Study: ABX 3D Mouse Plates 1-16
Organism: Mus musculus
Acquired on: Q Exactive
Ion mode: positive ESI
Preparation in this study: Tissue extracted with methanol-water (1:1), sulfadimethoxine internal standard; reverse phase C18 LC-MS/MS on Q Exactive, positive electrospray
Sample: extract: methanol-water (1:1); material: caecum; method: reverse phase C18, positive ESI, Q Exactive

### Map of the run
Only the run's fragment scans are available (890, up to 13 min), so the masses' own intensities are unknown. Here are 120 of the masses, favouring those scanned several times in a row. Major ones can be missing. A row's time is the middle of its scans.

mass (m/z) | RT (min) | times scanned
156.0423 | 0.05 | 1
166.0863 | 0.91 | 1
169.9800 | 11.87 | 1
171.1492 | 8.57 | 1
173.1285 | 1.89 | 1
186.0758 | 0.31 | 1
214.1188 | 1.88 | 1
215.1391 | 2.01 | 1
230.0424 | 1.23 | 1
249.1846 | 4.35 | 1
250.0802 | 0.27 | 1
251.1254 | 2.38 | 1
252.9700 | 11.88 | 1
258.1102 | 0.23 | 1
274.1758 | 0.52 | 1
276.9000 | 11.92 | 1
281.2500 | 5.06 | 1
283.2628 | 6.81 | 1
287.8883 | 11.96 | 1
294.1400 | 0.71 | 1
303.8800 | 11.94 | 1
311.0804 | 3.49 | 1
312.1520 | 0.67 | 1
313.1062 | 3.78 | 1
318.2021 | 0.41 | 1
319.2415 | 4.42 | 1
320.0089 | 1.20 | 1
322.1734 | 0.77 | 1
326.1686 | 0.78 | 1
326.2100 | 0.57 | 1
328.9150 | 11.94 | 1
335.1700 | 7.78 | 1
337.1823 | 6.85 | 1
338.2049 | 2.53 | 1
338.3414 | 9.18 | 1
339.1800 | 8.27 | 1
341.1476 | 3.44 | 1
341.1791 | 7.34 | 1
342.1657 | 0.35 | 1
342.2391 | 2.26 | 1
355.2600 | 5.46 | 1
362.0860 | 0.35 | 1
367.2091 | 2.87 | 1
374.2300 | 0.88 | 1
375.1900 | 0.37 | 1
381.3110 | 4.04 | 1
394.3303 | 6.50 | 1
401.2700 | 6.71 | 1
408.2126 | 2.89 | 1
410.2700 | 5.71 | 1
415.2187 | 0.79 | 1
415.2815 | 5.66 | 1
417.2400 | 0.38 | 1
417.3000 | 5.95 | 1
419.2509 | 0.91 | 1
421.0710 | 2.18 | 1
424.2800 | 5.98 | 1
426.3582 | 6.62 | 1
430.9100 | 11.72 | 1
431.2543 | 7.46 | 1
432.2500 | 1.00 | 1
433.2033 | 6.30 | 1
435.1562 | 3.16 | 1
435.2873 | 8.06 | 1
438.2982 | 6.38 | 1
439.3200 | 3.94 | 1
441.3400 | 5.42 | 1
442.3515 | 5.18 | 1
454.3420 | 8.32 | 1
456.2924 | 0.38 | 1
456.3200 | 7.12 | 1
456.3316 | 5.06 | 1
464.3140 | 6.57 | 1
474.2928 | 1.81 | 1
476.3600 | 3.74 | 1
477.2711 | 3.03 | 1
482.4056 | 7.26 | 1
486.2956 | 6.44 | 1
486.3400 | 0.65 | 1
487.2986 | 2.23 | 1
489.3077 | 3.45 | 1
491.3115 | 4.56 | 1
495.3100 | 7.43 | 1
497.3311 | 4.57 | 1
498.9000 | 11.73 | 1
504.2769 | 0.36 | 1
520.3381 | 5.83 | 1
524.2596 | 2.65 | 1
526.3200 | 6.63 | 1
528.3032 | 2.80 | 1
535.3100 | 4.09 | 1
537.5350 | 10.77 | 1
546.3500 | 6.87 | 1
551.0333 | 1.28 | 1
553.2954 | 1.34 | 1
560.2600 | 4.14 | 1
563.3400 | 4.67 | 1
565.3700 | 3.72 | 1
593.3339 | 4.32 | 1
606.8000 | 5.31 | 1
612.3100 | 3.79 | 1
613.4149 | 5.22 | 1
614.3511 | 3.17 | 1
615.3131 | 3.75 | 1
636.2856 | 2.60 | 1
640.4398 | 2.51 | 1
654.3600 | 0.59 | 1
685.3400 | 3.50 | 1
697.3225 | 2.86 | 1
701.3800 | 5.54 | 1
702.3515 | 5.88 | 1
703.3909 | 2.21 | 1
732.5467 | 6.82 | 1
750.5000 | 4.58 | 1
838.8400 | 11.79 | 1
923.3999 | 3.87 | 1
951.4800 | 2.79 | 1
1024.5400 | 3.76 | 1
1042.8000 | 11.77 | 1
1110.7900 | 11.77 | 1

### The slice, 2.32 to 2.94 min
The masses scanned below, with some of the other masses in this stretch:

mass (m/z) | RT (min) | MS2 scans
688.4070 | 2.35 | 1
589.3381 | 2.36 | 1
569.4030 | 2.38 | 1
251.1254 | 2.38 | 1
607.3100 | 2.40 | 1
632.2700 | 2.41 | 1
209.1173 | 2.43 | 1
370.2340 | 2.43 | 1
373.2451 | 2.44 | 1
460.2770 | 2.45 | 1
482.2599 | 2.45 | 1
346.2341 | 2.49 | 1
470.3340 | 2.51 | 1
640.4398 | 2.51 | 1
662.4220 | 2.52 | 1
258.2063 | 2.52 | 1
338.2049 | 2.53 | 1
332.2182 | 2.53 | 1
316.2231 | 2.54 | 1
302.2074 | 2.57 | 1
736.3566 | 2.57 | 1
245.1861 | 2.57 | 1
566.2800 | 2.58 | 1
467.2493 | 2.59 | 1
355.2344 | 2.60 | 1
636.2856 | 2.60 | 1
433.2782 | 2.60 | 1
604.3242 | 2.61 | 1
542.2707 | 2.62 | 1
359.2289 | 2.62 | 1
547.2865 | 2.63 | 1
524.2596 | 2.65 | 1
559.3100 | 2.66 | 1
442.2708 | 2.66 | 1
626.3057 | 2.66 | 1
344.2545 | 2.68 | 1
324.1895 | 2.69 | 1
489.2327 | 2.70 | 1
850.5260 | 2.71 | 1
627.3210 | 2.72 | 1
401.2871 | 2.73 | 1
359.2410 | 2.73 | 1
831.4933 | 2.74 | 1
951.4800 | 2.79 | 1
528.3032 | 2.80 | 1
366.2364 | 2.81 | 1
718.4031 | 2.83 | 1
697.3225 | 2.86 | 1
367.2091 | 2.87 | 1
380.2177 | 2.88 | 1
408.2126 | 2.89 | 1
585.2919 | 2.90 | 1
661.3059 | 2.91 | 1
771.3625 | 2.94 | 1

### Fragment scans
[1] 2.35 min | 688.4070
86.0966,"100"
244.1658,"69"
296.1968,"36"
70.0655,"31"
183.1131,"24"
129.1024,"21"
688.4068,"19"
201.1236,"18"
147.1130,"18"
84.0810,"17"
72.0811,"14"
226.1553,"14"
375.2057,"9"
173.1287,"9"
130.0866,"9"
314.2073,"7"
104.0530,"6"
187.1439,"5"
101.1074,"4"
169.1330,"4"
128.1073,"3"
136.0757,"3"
Tentative composition C31H58N7O8S+.
Structure candidates for C31H57N7O8S [M+H]+, most likely first: 0.21 CCC(C)C(NC(=O)C(NC(=O)C(N)C(C)C)C(C)O)C(=O)NC(CCSC)C(=O)N1CCCC1C(=O)NC(CCCCN)C(=O)O; 0.79 none of these
Assigned peaks: 70.0655 = C4H8N+; 72.0811 = C4H10N+; 84.0810 = C5H10N+; 86.0966 = C5H12N+; 101.1074 = C5H13N2+; 104.0530 = C4H10NS+; 129.1024 = C6H13N2O+; 130.0866 = C6H12NO2+; 147.1130 = C6H15N2O2+; 173.1287 = C8H17N2O2+; 183.1131 = C9H15N2O2+; 187.1439 = C9H19N2O2+; 201.1236 = C9H17N2O3+; 226.1553 = C11H20N3O2+; 244.1658 = C11H22N3O3+; 296.1968 = C15H26N3O3+; 314.2073 = C15H28N3O4+; 688.4068 = C31H58N7O8S+ (precursor)

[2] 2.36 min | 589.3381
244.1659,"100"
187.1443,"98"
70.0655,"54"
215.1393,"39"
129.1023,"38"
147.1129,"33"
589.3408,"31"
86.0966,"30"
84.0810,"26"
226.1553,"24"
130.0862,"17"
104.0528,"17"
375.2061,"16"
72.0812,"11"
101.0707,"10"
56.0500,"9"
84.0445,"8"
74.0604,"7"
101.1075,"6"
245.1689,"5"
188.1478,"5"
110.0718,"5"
Likely formula C26H48N6O7S ([M+H]+, ion C26H49N6O7S+). Likely class: Polypeptides.
Assigned peaks: 56.0500 = C3H6N+; 70.0655 = C4H8N+; 72.0812 = C4H10N+; 74.0604 = C3H8NO+; 84.0445 = C4H6NO+; 84.0810 = C5H10N+; 86.0966 = C5H12N+; 101.0707 = C4H9N2O+; 101.1075 = C5H13N2+; 104.0528 = C4H10NS+; 110.0718 = C5H8N3+; 129.1023 = C6H13N2O+; 130.0862 = C6H12NO2+; 147.1129 = C6H15N2O2+; 187.1443 = C9H19N2O2+; 215.1393 = C10H19N2O3+; 226.1553 = C11H20N3O2+; 244.1659 = C11H22N3O3+; 375.2061 = C16H31N4O4S+; 589.3408 = C26H49N6O7S+ (precursor)

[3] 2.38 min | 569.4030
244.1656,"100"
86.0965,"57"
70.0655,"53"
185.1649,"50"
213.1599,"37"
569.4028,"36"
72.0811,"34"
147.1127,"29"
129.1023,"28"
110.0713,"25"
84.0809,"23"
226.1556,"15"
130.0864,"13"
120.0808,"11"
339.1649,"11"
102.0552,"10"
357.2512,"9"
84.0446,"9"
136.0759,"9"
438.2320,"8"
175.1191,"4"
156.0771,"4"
Likely formula C28H52N6O6 ([M+H]+, ion C28H53N6O6+). Likely class: Polypeptides.
Assigned peaks: 70.0655 = C4H8N+; 72.0811 = C4H10N+; 84.0446 = C4H6NO+; 84.0809 = C5H10N+; 86.0965 = C5H12N+; 102.0552 = C4H8NO2+; 110.0713 = C5H8N3+; 120.0808 = C8H10N+; 129.1023 = C6H13N2O+; 130.0864 = C6H12NO2+; 136.0759 = C8H10NO+; 147.1127 = C6H15N2O2+; 156.0771 = C6H10N3O2+; 175.1191 = C6H15N4O2+; 185.1649 = C10H21N2O+; 213.1599 = C11H21N2O2+; 226.1556 = C11H20N3O2+; 244.1656 = C11H22N3O3+; 357.2512 = C17H33N4O4+; 569.4028 = C28H53N6O6+ (precursor)

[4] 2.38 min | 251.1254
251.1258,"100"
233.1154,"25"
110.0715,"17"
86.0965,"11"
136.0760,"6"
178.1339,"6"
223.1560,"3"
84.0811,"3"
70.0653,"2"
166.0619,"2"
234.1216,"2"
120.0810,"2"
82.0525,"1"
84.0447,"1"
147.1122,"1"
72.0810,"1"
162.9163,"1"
Precursor loses H2O to 233.1154. Ranked ion formulas (unconfirmed): C10H15N6O2+ 0.82. If right, neutral C10H14N6O2, [M+H]+. Under C10H15N6O2+: fragment formulas: 233.1154 C10H13N6O+, 166.0619 C7H8N3O2+, 110.0715 C5H8N3+, 86.0965 C5H12N+, 84.0811 C5H10N+, 84.0447 C4H6NO+, 72.0810 C4H10N+, 70.0653 C4H8N+. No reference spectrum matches.

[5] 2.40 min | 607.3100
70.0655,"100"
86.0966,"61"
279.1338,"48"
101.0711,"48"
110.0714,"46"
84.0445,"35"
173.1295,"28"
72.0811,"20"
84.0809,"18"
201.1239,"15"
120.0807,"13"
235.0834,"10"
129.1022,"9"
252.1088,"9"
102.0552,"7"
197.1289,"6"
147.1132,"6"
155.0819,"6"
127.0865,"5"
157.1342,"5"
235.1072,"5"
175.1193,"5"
Likely formula C28H42N6O9 ([M+H]+, ion C28H43N6O9+). Likely class: Polypeptides.
Assigned peaks: 70.0655 = C4H8N+; 72.0811 = C4H10N+; 84.0445 = C4H6NO+; 84.0809 = C5H10N+; 86.0966 = C5H12N+; 101.0711 = C4H9N2O+; 102.0552 = C4H8NO2+; 110.0714 = C5H8N3+; 120.0807 = C8H10N+; 127.0865 = C6H11N2O+; 129.1022 = C6H13N2O+; 147.1132 = C6H15N2O2+; 155.0819 = C7H11N2O2+; 157.1342 = C8H17N2O+; 173.1295 = C8H17N2O2+; 175.1193 = C6H15N4O2+; 197.1289 = C10H17N2O2+; 201.1239 = C9H17N2O3+; 235.0834 = C10H11N4O3+; 235.1072 = C12H15N2O3+; 279.1338 = C14H19N2O4+

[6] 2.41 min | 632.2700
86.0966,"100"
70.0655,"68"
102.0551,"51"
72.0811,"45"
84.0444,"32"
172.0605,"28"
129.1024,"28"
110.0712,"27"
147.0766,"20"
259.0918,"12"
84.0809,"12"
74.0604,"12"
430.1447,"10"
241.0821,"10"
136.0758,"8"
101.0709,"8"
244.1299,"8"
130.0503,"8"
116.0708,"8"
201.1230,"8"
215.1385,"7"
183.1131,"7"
Fragments with one fitting formula: 147.0766 C5H11N2O3+, 136.0758 C8H10NO+, 130.0503 C5H8NO3+, 129.1024 C6H13N2O+, 116.0708 C5H10NO2+, 110.0712 C5H8N3+, 102.0551 C4H8NO2+, 101.0709 C4H9N2O+, 86.0966 C5H12N+, 84.0809 C5H10N+, 84.0444 C4H6NO+, 74.0604 C3H8NO+, 72.0811 C4H10N+, 70.0655 C4H8N+. Commonly read as 110.0712 (histidine immonium), 86.0966 (leucine or isoleucine immonium), 84.0444 (glutamate or glutamine fragment), though other structures fit. Formula: undetermined. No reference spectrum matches.

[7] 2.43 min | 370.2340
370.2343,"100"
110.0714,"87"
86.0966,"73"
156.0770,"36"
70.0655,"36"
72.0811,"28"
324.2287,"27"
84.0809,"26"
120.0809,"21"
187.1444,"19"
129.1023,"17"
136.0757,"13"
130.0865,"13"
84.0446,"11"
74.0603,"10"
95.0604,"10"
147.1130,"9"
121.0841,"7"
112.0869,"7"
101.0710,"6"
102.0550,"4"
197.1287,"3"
Tentative composition C18H32N3O5+. A better scan would help confirm this.
Assigned peaks: 70.0655 = C4H8N+; 72.0811 = C4H10N+; 74.0603 = C3H8NO+; 84.0446 = C4H6NO+; 84.0809 = C5H10N+; 86.0966 = C5H12N+; 95.0604 = C5H7N2+; 101.0710 = C4H9N2O+; 102.0550 = C4H8NO2+; 110.0714 = C5H8N3+; 112.0869 = C5H10N3+; 120.0809 = C8H10N+; 129.1023 = C6H13N2O+; 130.0865 = C6H12NO2+; 136.0757 = C8H10NO+; 147.1130 = C6H15N2O2+; 156.0770 = C6H10N3O2+; 187.1444 = C9H19N2O2+ (loss of C9H13NO3); 324.2287 = C17H30N3O3+ (loss of CH2O2); 370.2343 = C18H32N3O5+ (precursor)

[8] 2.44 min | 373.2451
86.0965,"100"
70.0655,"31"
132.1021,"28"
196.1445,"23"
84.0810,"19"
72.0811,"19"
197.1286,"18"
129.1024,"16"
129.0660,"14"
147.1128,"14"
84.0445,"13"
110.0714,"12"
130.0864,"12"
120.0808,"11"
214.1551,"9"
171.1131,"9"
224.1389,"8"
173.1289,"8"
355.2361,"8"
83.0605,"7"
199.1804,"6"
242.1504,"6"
Likely formula C17H32N4O5 ([M+H]+, ion C17H33N4O5+).
Assigned peaks: 70.0655 = C4H8N+; 72.0811 = C4H10N+; 83.0605 = C4H7N2+; 84.0445 = C4H6NO+; 84.0810 = C5H10N+; 86.0965 = C5H12N+; 110.0714 = C5H8N3+; 120.0808 = C8H10N+; 129.0660 = C5H9N2O2+; 129.1024 = C6H13N2O+; 130.0864 = C6H12NO2+; 132.1021 = C6H14NO2+; 147.1128 = C6H15N2O2+; 171.1131 = C8H15N2O2+; 173.1289 = C8H17N2O2+; 196.1445 = C10H18N3O+ (loss of C7H15NO4); 197.1286 = C10H17N2O2+ (loss of C7H16N2O3); 199.1804 = C11H23N2O+ (loss of C6H10N2O4); 214.1551 = C10H20N3O2+ (loss of C7H13NO3); 224.1389 = C11H18N3O2+ (loss of C6H15NO3); 242.1504 = C11H20N3O3+ (loss of C6H13NO2); 355.2361 = C17H31N4O4+ (loss of H2O)

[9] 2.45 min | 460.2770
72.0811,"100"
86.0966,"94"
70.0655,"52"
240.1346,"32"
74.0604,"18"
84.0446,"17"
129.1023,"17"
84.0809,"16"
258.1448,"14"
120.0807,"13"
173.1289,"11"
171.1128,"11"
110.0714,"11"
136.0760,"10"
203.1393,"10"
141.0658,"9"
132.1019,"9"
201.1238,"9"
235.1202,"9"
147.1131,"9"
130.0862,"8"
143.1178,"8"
Likely formula C20H37N5O7 ([M+H]+, ion C20H38N5O7+). A better scan would help confirm this.
Assigned peaks: 70.0655 = C4H8N+; 72.0811 = C4H10N+; 74.0604 = C3H8NO+; 84.0446 = C4H6NO+; 84.0809 = C5H10N+; 86.0966 = C5H12N+; 110.0714 = C5H8N3+; 120.0807 = C8H10N+; 129.1023 = C6H13N2O+; 130.0862 = C6H12NO2+; 132.1019 = C6H14NO2+; 136.0760 = C8H10NO+; 141.0658 = C6H9N2O2+; 143.1178 = C7H15N2O+; 147.1131 = C6H15N2O2+; 171.1128 = C8H15N2O2+; 173.1289 = C8H17N2O2+; 201.1238 = C9H17N2O3+; 203.1393 = C9H19N2O3+; 235.1202 = C11H15N4O2+; 240.1346 = C11H18N3O3+; 258.1448 = C11H20N3O4+

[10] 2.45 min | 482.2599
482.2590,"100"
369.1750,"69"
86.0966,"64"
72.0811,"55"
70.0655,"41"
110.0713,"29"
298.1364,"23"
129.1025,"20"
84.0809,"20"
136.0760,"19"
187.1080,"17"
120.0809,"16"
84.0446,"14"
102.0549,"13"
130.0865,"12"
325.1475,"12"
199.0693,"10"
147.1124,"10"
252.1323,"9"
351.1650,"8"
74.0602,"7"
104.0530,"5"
Comes out with scan 9, and together they fit one molecule, C20H37N5O7, as [M+H]+ there and [M+Na]+ here. That would make the ion C20H37N5NaO7+.
Assigned peaks: 70.0655 = C4H8N+; 72.0811 = C4H10N+; 74.0602 = C3H8NO+; 84.0446 = C4H6NO+; 84.0809 = C5H10N+; 86.0966 = C5H12N+; 102.0549 = C4H8NO2+; 110.0713 = C5H8N3+; 120.0809 = C8H10N+; 129.1025 = C6H13N2O+; 130.0865 = C6H12NO2+; 136.0760 = C8H10NO+; 147.1124 = C6H15N2O2+; 187.1080 = C8H15N2O3+; 199.0693 = C6H12N2NaO4+; 252.1323 = C10H19N3NaO3+; 325.1475 = C12H22N4NaO5+ (loss of C8H15NO2); 351.1650 = C14H24N4NaO5+ (loss of C6H13NO2); 369.1750 = C14H26N4NaO6+ (loss of C6H11NO); 482.2590 = C20H37N5NaO7+ (precursor)

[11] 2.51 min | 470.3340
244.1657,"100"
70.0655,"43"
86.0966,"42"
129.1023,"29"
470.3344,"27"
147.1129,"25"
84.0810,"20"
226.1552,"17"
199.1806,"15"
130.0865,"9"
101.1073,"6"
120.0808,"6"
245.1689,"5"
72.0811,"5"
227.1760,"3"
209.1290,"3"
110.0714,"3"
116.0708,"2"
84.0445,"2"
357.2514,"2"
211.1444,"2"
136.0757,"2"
The ion is C23H44N5O5+. Likely class: Polypeptides.
Assigned peaks: 70.0655 = C4H8N+; 72.0811 = C4H10N+; 84.0810 = C5H10N+; 86.0966 = C5H12N+; 101.1073 = C5H13N2+; 120.0808 = C8H10N+; 129.1023 = C6H13N2O+; 130.0865 = C6H12NO2+; 147.1129 = C6H15N2O2+; 199.1806 = C11H23N2O+; 226.1552 = C11H20N3O2+; 244.1657 = C11H22N3O3+; 470.3344 = C23H44N5O5+ (precursor)

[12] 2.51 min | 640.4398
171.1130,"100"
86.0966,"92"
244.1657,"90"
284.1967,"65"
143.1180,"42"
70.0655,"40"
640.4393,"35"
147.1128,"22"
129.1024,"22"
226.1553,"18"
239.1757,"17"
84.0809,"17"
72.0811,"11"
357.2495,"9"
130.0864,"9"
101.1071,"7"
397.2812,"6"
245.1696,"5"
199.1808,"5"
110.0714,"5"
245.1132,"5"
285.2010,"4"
Likely formula C31H57N7O7 ([M+H]+, ion C31H58N7O7+).
Assigned peaks: 70.0655 = C4H8N+; 72.0811 = C4H10N+; 84.0809 = C5H10N+; 86.0966 = C5H12N+; 101.1071 = C5H13N2+; 110.0714 = C5H8N3+; 129.1024 = C6H13N2O+; 130.0864 = C6H12NO2+; 143.1180 = C7H15N2O+; 147.1128 = C6H15N2O2+; 171.1130 = C8H15N2O2+; 199.1808 = C11H23N2O+; 226.1553 = C11H20N3O2+; 239.1757 = C13H23N2O2+; 244.1657 = C11H22N3O3+; 245.1132 = C10H17N2O5+; 284.1967 = C14H26N3O3+; 357.2495 = C17H33N4O4+; 397.2812 = C20H37N4O4+; 640.4393 = C31H58N7O7+ (precursor)

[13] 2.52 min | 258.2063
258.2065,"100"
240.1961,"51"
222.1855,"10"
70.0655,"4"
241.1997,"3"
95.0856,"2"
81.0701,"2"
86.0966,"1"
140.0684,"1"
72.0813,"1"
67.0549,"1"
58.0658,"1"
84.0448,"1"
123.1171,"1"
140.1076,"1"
Likely formula C14H27NO3 ([M+H]+, ion C14H28NO3+).
Structure candidates for C14H27NO3 [M+H]+, most likely first: 0.21 CC1NC(CCCCCCCC(=O)O)CCC1O; 0.79 none of these
Assigned peaks: 70.0655 = C4H8N+ (loss of C10H20O3); 222.1855 = C14H24NO+ (loss of 2 H2O); 240.1961 = C14H26NO2+ (loss of H2O); 258.2065 = C14H28NO3+ (precursor)

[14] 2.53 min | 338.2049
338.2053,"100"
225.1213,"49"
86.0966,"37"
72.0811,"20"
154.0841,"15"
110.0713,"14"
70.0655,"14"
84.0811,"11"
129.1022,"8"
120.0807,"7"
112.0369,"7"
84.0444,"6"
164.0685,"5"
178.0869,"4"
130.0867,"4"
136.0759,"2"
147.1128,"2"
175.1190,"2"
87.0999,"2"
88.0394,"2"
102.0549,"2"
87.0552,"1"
Likely formula C15H29N3O4 ([M+Na]+, ion C15H29N3NaO4+).
Assigned peaks: 70.0655 = C4H8N+; 72.0811 = C4H10N+; 84.0444 = C4H6NO+; 84.0811 = C5H10N+; 86.0966 = C5H12N+; 110.0713 = C5H8N3+; 112.0369 = C3H7NNaO2+; 120.0807 = C8H10N+; 129.1022 = C6H13N2O+; 130.0867 = C6H12NO2+; 136.0759 = C8H10NO+; 147.1128 = C6H15N2O2+ (loss of C9H14NNaO2); 154.0841 = C6H13NNaO2+ (loss of C9H16N2O2); 164.0685 = C7H11NNaO2+ (loss of C8H18N2O2); 178.0869 = C10H12NO2+; 225.1213 = C9H18N2NaO3+ (loss of C6H11NO); 338.2053 = C15H29N3NaO4+ (precursor)

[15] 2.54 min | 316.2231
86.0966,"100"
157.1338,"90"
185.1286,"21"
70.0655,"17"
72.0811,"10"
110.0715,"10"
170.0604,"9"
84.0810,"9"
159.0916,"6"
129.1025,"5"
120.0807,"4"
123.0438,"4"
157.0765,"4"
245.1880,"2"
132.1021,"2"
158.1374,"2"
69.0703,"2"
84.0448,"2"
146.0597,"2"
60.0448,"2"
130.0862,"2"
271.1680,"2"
Elutes with scan 14, and together they fit one molecule, C15H29N3O4, as [M+Na]+ there and [M+H]+ here. That would make the ion C15H30N3O4+.
Structure candidates for C15H29N3O4 [M+H]+, most likely first: 0.08 Ala-Ile-Ile, CCC(C)C(NC(=O)C(NC(=O)C(C)N)C(C)CC)C(=O)O; 0.06 Ala-Ile-Leu, CCC(C)C(NC(=O)C(C)N)C(=O)NC(CC(C)C)C(=O)O; 0.05 Ala-Leu-Ile, CCC(C)C(NC(=O)C(CC(C)C)NC(=O)C(C)N)C(=O)O; 0.03 Ala-Leu-Leu, CC(C)CC(NC(=O)C(CC(C)C)NC(=O)C(C)N)C(=O)O; 0.78 none of these
Assigned peaks: 70.0655 = C4H8N+; 72.0811 = C4H10N+; 84.0810 = C5H10N+; 86.0966 = C5H12N+; 110.0715 = C5H8N3+; 120.0807 = C8H10N+; 123.0438 = C7H7O2+; 129.1025 = C6H13N2O+ (loss of C9H17NO3); 157.0765 = C10H9N2+; 157.1338 = C8H17N2O+ (loss of C7H13NO3); 159.0916 = C10H11N2+; 170.0604 = C11H8NO+; 185.1286 = C9H17N2O2+ (loss of C6H13NO2)

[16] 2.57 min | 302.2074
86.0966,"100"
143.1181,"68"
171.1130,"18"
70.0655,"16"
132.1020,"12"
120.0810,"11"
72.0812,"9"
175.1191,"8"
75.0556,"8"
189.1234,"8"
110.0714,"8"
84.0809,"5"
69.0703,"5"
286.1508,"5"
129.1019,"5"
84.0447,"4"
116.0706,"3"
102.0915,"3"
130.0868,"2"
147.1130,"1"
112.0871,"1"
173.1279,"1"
Likely formula C14H27N3O4 ([M+H]+, ion C14H28N3O4+).
Structure candidates for C14H27N3O4 [M+H]+, most likely first: 0.17 Gly-Ile-Ile, CCC(C)C(NC(=O)C(NC(=O)CN)C(C)CC)C(=O)O; 0.05 Gly-Leu-Ile, CCC(C)C(NC(=O)C(CC(C)C)NC(=O)CN)C(=O)O; 0.04 Gly-Ile-Leu, CCC(C)C(NC(=O)CN)C(=O)NC(CC(C)C)C(=O)O; 0.74 none of these
Assigned peaks: 69.0703 = C5H9+; 70.0655 = C4H8N+; 72.0812 = C4H10N+; 75.0556 = C2H7N2O+; 84.0447 = C4H6NO+; 84.0809 = C5H10N+; 86.0966 = C5H12N+; 110.0714 = C5H8N3+ (loss of C9H20O4); 120.0810 = C8H10N+; 129.1019 = C6H13N2O+ (loss of C8H15NO3); 132.1020 = C6H14NO2+ (loss of C8H14N2O2); 143.1181 = C7H15N2O+ (loss of C7H13NO3); 171.1130 = C8H15N2O2+ (loss of C6H13NO2); 189.1234 = C8H17N2O3+ (loss of C6H11NO)

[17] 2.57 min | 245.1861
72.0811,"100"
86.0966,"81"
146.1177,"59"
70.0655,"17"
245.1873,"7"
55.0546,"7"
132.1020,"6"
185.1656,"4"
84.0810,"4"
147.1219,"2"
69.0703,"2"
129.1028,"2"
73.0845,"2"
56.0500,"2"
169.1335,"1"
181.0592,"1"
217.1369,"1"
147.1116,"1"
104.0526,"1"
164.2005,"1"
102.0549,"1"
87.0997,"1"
Likely formula C12H24N2O3 ([M+H]+, ion C12H25N2O3+). Likely class: Carboxylic acids and derivatives.
Assigned peaks: 55.0546 = C4H7+ (loss of C8H18N2O3); 70.0655 = C4H8N+ (loss of C8H17NO3); 72.0811 = C4H10N+ (loss of C8H15NO3); 86.0966 = C5H12N+ (loss of C7H13NO3); 132.1020 = C6H14NO2+ (loss of C6H11NO); 146.1177 = C7H16NO2+ (loss of C5H9NO); 185.1656 = C10H21N2O+ (loss of C2H4O2); 245.1873 = C12H25N2O3+ (precursor)

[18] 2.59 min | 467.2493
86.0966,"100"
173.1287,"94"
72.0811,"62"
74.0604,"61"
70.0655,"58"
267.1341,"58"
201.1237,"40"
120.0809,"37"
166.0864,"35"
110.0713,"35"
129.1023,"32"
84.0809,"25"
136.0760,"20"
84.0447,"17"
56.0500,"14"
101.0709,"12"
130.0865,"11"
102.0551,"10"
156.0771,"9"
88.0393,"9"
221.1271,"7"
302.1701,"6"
Likely formula C22H34N4O7 ([M+H]+, ion C22H35N4O7+). Likely class: Polypeptides.
Assigned peaks: 56.0500 = C3H6N+; 70.0655 = C4H8N+; 72.0811 = C4H10N+; 74.0604 = C3H8NO+; 84.0447 = C4H6NO+; 84.0809 = C5H10N+; 86.0966 = C5H12N+; 88.0393 = C3H6NO2+; 101.0709 = C4H9N2O+; 102.0551 = C4H8NO2+; 110.0713 = C5H8N3+; 120.0809 = C8H10N+; 129.1023 = C6H13N2O+; 130.0865 = C6H12NO2+; 136.0760 = C8H10NO+; 156.0771 = C6H10N3O2+; 166.0864 = C9H12NO2+; 173.1287 = C8H17N2O2+; 201.1237 = C9H17N2O3+; 267.1341 = C13H19N2O4+; 302.1701 = C13H24N3O5+ (loss of C9H11NO2)

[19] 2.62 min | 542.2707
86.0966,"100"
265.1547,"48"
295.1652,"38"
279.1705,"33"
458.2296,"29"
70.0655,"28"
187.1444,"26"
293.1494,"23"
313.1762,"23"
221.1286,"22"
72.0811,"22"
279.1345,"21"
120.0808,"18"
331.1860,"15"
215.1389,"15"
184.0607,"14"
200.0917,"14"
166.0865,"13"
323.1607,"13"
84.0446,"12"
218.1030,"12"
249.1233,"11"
Likely formula C25H39N3O10 ([M+H]+, ion C25H40N3O10+). Likely class: Carboxylic acids and derivatives.
Structure candidates for C25H39N3O10 [M+H]+, most likely first: 0.16 CC(C)CC(NC(=O)C(NCC(=O)C(O)C(O)C(O)CO)C(C)O)C(=O)NC(Cc1ccccc1)C(=O)O (in silico); 0.03 CCC(C)C(NC(=O)C(NCC(=O)C(O)C(O)C(O)CO)C(C)O)C(=O)NC(Cc1ccccc1)C(=O)O (in silico); 0.81 none of these
Assigned peaks: 70.0655 = C4H8N+; 72.0811 = C4H10N+; 84.0446 = C4H6NO+; 86.0966 = C5H12N+; 120.0808 = C8H10N+; 166.0865 = C9H12NO2+; 184.0607 = C8H10NO4+; 187.1444 = C9H19N2O2+; 200.0917 = C9H14NO4+; 215.1389 = C10H19N2O3+; 218.1030 = C9H16NO5+; 221.1286 = C12H17N2O2+; 249.1233 = C13H17N2O3+; 265.1547 = C14H21N2O3+; 279.1345 = C14H19N2O4+; 279.1705 = C15H23N2O3+; 293.1494 = C15H21N2O4+; 295.1652 = C15H23N2O4+; 313.1762 = C15H25N2O5+; 323.1607 = C16H23N2O5+; 331.1860 = C15H27N2O6+; 458.2296 = C24H32N3O6+

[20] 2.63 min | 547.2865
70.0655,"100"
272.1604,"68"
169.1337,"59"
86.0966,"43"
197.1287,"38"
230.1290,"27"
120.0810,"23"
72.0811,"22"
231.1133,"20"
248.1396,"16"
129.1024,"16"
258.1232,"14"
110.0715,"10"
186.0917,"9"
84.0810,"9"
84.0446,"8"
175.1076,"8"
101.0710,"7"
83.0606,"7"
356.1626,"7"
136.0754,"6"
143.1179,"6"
Likely formula C26H38N6O7 ([M+H]+, ion C26H39N6O7+).
Structure candidates for C26H38N6O7 [M+H]+, most likely first: 0.22 CC(C)C(NC(=O)C1CCCN1C(=O)C(Cc1ccccc1)NC(=O)C(N)CCC(N)=O)C(=O)NCC(=O)O (in silico); 0.78 none of these
Assigned peaks: 70.0655 = C4H8N+; 72.0811 = C4H10N+; 83.0606 = C4H7N2+; 84.0446 = C4H6NO+; 84.0810 = C5H10N+; 86.0966 = C5H12N+; 101.0710 = C4H9N2O+; 110.0715 = C5H8N3+; 120.0810 = C8H10N+; 129.1024 = C6H13N2O+; 136.0754 = C8H10NO+; 143.1179 = C7H15N2O+; 169.1337 = C9H17N2O+; 175.1076 = C7H15N2O3+; 186.0917 = C12H12NO+; 197.1287 = C10H17N2O2+; 230.1290 = C13H16N3O+; 231.1133 = C13H15N2O2+; 248.1396 = C13H18N3O2+; 258.1232 = C14H16N3O2+; 272.1604 = C12H22N3O4+

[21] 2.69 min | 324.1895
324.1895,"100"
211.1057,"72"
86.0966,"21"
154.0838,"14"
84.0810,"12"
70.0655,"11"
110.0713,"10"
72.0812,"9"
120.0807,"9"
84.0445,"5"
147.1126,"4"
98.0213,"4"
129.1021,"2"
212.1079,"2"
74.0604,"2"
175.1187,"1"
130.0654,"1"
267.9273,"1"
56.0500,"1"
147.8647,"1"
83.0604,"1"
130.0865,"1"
Likely formula C14H27N3O4 ([M+Na]+, ion C14H27N3NaO4+).
Assigned peaks: 70.0655 = C4H8N+; 72.0812 = C4H10N+; 84.0445 = C4H6NO+; 84.0810 = C5H10N+; 86.0966 = C5H12N+; 98.0213 = C2H5NNaO2+; 110.0713 = C5H8N3+; 120.0807 = C8H10N+; 147.1126 = C6H15N2O2+ (loss of C8H12NNaO2); 154.0838 = C6H13NNaO2+ (loss of C8H14N2O2); 211.1057 = C8H16N2NaO3+ (loss of C6H11NO); 324.1895 = C14H27N3NaO4+ (precursor)

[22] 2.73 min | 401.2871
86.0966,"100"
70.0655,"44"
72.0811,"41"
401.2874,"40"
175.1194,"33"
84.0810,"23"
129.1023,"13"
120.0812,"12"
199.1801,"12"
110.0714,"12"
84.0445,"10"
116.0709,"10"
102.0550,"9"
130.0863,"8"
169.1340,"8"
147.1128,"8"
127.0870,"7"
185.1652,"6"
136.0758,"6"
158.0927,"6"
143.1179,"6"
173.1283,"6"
Formula C18H36N6O4, ion [M+H]+. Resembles leucylisoleucylarginine (C(=O)(NC(C(=O)NC(CCCN=C(N)N)C(=O)O)C(C)CC)C(N)CC(C)C) but not peak for peak; possibly an isomer. Could also be leucylleucylarginine (CC(C)CC(N)C(=O)NC(CC(C)C)C(=O)NC(CCCN=C(N)N)C(=O)O). Class: Organic Polymers > Polypeptides.
Assigned peaks: 70.0655 = C4H8N+; 72.0811 = C4H10N+; 84.0445 = C4H6NO+; 84.0810 = C5H10N+; 86.0966 = C5H12N+; 102.0550 = C4H8NO2+; 110.0714 = C5H8N3+; 116.0709 = C5H10NO2+; 120.0812 = C8H10N+; 129.1023 = C6H13N2O+; 130.0863 = C6H12NO2+; 147.1128 = C6H15N2O2+; 158.0927 = C6H12N3O2+; 175.1194 = C6H15N4O2+; 199.1801 = C11H23N2O+; 401.2874 = C18H37N6O4+ (precursor)

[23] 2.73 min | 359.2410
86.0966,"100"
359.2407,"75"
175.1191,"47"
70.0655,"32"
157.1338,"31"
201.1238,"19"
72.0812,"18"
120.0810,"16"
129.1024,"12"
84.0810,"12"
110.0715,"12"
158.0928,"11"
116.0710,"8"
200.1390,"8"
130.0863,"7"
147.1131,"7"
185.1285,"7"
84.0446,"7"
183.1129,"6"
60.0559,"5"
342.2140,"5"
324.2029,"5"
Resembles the [M+H]+ spectrum of leucylisoleucylarginine (CCC(C)C(NC(=O)C(N)CC(C)C)C(=O)NC(CCCN=C(N)N)C(=O)O, m/z 401.2871); the precursor differs by -C3H6. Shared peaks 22, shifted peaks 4. Formula C15H30N6O4, [M+H]+. The formula is firmer than the structure.
Assigned peaks: 70.0655 = C4H8N+; 72.0812 = C4H10N+; 84.0446 = C4H6NO+; 84.0810 = C5H10N+; 86.0966 = C5H12N+; 110.0715 = C5H8N3+; 116.0710 = C5H10NO2+; 120.0810 = C8H10N+; 129.1024 = C6H13N2O+; 130.0863 = C6H12NO2+; 147.1131 = C6H15N2O2+; 157.1338 = C8H17N2O+; 158.0928 = C6H12N3O2+; 175.1191 = C6H15N4O2+ (loss of C9H16N2O2); 185.1285 = C9H17N2O2+ (loss of C6H14N4O2); 324.2029 = C15H26N5O3+ (loss of H2O + NH3); 342.2140 = C15H28N5O4+ (loss of NH3); 359.2407 = C15H31N6O4+ (precursor)

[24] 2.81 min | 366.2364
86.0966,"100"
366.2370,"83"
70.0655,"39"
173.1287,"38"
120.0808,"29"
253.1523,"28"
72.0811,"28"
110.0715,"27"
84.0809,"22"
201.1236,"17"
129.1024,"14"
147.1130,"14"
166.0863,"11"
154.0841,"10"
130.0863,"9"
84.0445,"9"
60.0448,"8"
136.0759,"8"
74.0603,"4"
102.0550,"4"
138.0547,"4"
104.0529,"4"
Likely formula C17H33N3O4 ([M+Na]+, ion C17H33N3NaO4+).
Assigned peaks: 60.0448 = C2H6NO+; 70.0655 = C4H8N+; 72.0811 = C4H10N+; 74.0603 = C3H8NO+; 84.0445 = C4H6NO+; 84.0809 = C5H10N+; 86.0966 = C5H12N+; 102.0550 = C4H8NO2+; 110.0715 = C5H8N3+; 120.0808 = C8H10N+; 129.1024 = C6H13N2O+; 130.0863 = C6H12NO2+; 136.0759 = C8H10NO+; 147.1130 = C6H15N2O2+; 154.0841 = C6H13NNaO2+; 166.0863 = C9H12NO2+; 173.1287 = C8H17N2O2+ (loss of C9H16NNaO2); 201.1236 = C9H17N2O3+ (loss of C8H16NNaO); 253.1523 = C11H22N2NaO3+ (loss of C6H11NO); 366.2370 = C17H33N3NaO4+ (precursor)

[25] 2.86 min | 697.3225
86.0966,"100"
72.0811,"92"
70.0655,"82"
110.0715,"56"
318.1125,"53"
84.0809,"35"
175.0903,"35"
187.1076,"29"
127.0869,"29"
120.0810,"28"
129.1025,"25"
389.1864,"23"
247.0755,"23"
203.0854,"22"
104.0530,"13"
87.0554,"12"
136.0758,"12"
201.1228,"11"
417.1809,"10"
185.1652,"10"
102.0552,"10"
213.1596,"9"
Fragments with one fitting formula: 136.0758 C8H10NO+, 129.1025 C6H13N2O+, 127.0869 C6H11N2O+, 120.0810 C8H10N+, 110.0715 C5H8N3+, 102.0552 C4H8NO2+, 87.0554 C3H7N2O+, 86.0966 C5H12N+, 84.0809 C5H10N+, 72.0811 C4H10N+, 70.0655 C4H8N+. Commonly read as 120.0810 (phenylalanine immonium), 110.0715 (histidine immonium), 86.0966 (leucine or isoleucine immonium), though other structures fit. Formula: undetermined. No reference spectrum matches.

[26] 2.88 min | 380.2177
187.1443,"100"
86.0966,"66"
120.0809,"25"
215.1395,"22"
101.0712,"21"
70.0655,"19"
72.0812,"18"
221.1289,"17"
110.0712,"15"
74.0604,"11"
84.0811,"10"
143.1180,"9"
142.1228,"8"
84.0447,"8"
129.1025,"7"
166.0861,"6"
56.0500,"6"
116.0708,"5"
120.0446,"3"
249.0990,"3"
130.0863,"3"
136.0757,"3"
Likely formula C19H29N3O5 ([M+H]+, ion C19H30N3O5+). Likely class: Polypeptides.
Structure candidates for C19H29N3O5 [M+H]+, most likely first: 0.44 Thr-Ile-Phe, CCC(C)C(NC(=O)C(N)C(C)O)C(=O)NC(Cc1ccccc1)C(=O)O; 0.07 Thr-Leu-Phe, CC(C)CC(NC(=O)C(N)C(C)O)C(=O)NC(Cc1ccccc1)C(=O)O; 0.49 none of these
Assigned peaks: 56.0500 = C3H6N+; 70.0655 = C4H8N+; 72.0812 = C4H10N+; 74.0604 = C3H8NO+; 84.0447 = C4H6NO+; 84.0811 = C5H10N+; 86.0966 = C5H12N+; 101.0712 = C4H9N2O+; 110.0712 = C5H8N3+; 116.0708 = C5H10NO2+; 120.0809 = C8H10N+; 129.1025 = C6H13N2O+; 142.1228 = C8H16NO+; 143.1180 = C7H15N2O+; 166.0861 = C9H12NO2+; 187.1443 = C9H19N2O2+ (loss of C10H11NO3); 215.1395 = C10H19N2O3+ (loss of C9H11NO2); 221.1289 = C12H17N2O2+ (loss of C7H13NO3)

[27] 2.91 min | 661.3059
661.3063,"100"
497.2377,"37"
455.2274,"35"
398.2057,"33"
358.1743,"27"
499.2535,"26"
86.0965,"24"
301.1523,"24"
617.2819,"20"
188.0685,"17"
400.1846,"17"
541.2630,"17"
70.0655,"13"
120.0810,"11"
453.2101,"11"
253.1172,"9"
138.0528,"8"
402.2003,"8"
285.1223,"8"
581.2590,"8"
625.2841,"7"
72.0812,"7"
Likely formula C30H46N4O11 ([M+Na]+, ion C30H46N4NaO11+). Likely class: Carboxylic acids and derivatives.
Structure candidates for C30H46N4O11 [M+Na]+, most likely first: 0.15 CC(C)CC(NC(=O)C(NCC(=O)C(O)C(O)C(O)CO)C(C)O)C(=O)NC(Cc1ccccc1)C(=O)N1CCCC1C(=O)O (in silico); 0.85 none of these
Assigned peaks: 70.0655 = C4H8N+; 72.0812 = C4H10N+; 86.0965 = C5H12N+; 120.0810 = C8H10N+; 138.0528 = C5H9NNaO2+; 188.0685 = C9H11NNaO2+; 253.1172 = C10H18N2NaO4+; 358.1743 = C17H25N3NaO4+; 398.2057 = C20H29N3NaO4+; 400.1846 = C19H27N3NaO5+; 402.2003 = C19H29N3NaO5+; 499.2535 = C24H36N4NaO6+ (loss of C6H10O5); 661.3063 = C30H46N4NaO11+ (precursor)

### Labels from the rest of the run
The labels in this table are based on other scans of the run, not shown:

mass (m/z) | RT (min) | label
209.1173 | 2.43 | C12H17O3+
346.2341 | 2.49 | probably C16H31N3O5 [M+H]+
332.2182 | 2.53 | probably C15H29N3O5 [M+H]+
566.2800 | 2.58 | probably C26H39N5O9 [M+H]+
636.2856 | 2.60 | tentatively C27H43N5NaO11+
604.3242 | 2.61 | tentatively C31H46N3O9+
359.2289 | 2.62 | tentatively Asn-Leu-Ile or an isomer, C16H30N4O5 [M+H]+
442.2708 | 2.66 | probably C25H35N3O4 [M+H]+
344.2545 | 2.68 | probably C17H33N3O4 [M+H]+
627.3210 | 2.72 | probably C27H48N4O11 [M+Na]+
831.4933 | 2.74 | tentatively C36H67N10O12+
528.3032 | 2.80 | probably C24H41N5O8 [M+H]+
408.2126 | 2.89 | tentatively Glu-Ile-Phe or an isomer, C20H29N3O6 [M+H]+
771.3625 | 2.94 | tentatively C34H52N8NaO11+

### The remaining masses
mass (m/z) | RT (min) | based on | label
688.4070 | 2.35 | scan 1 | tentatively C31H58N7O8S+
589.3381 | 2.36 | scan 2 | probably C26H48N6O7S [M+H]+
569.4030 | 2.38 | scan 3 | probably C28H52N6O6 [M+H]+
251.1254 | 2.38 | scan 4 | unlabelled
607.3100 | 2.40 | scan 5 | probably C28H42N6O9 [M+H]+
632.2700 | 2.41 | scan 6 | unlabelled
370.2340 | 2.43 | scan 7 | tentatively C18H32N3O5+
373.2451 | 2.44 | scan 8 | probably C17H32N4O5 [M+H]+
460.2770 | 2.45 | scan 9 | probably C20H37N5O7 [M+H]+
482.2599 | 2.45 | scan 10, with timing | probably [M+Na]+ of the molecule that gives 460.2770 (C20H37N5O7)
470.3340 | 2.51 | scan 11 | C23H44N5O5+
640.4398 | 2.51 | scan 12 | probably C31H57N7O7 [M+H]+
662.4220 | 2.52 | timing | probably [M+Na]+ of the molecule that gives 640.4398 (C31H57N7O7)
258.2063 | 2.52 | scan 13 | probably C14H27NO3 [M+H]+
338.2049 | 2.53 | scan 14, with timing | probably [M+Na]+ of the molecule that gives 316.2231 (C15H29N3O4)
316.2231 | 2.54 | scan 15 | probably C15H29N3O4 [M+H]+
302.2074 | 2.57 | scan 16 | probably C14H27N3O4 [M+H]+
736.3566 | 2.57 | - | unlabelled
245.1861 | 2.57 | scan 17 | probably C12H24N2O3 [M+H]+
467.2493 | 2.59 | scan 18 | probably C22H34N4O7 [M+H]+
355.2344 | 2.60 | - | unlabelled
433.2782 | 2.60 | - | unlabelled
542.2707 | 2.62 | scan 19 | probably C25H39N3O10 [M+H]+
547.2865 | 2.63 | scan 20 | probably C26H38N6O7 [M+H]+
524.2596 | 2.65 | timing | probably [M+H-H2O]+ of the molecule that gives 542.2707 (C25H39N3O10)
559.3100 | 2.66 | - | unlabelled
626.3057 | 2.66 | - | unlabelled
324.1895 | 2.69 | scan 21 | probably C14H27N3O4 [M+Na]+
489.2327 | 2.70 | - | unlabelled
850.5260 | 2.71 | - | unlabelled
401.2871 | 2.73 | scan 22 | tentatively leucylisoleucylarginine or an isomer, C18H36N6O4 [M+H]+
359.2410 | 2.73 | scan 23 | probably C15H30N6O4 [M+H]+
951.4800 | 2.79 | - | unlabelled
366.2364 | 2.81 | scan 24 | probably C17H33N3O4 [M+Na]+
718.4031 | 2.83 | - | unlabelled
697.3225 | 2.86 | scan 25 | unlabelled
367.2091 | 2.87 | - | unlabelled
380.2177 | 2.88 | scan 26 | probably C19H29N3O5 [M+H]+
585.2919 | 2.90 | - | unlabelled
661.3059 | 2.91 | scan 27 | probably C30H46N4O11 [M+Na]+

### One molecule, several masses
- At 2.45 min, 2 masses probably come from one molecule, C20H37N5O7: 460.2770 [M+H]+ and 482.2599 [M+Na]+.
- At 2.51 min, 2 masses probably come from one molecule, C31H57N7O7: 640.4398 [M+H]+ and 662.4220 [M+Na]+.
- At 2.54 min, 2 masses probably come from one molecule, C15H29N3O4: 316.2231 [M+H]+ and 338.2049 [M+Na]+.
- At 2.62 min, 2 masses probably come from one molecule, C25H39N3O10: 542.2707 [M+H]+ and 524.2596 [M+H-H2O]+.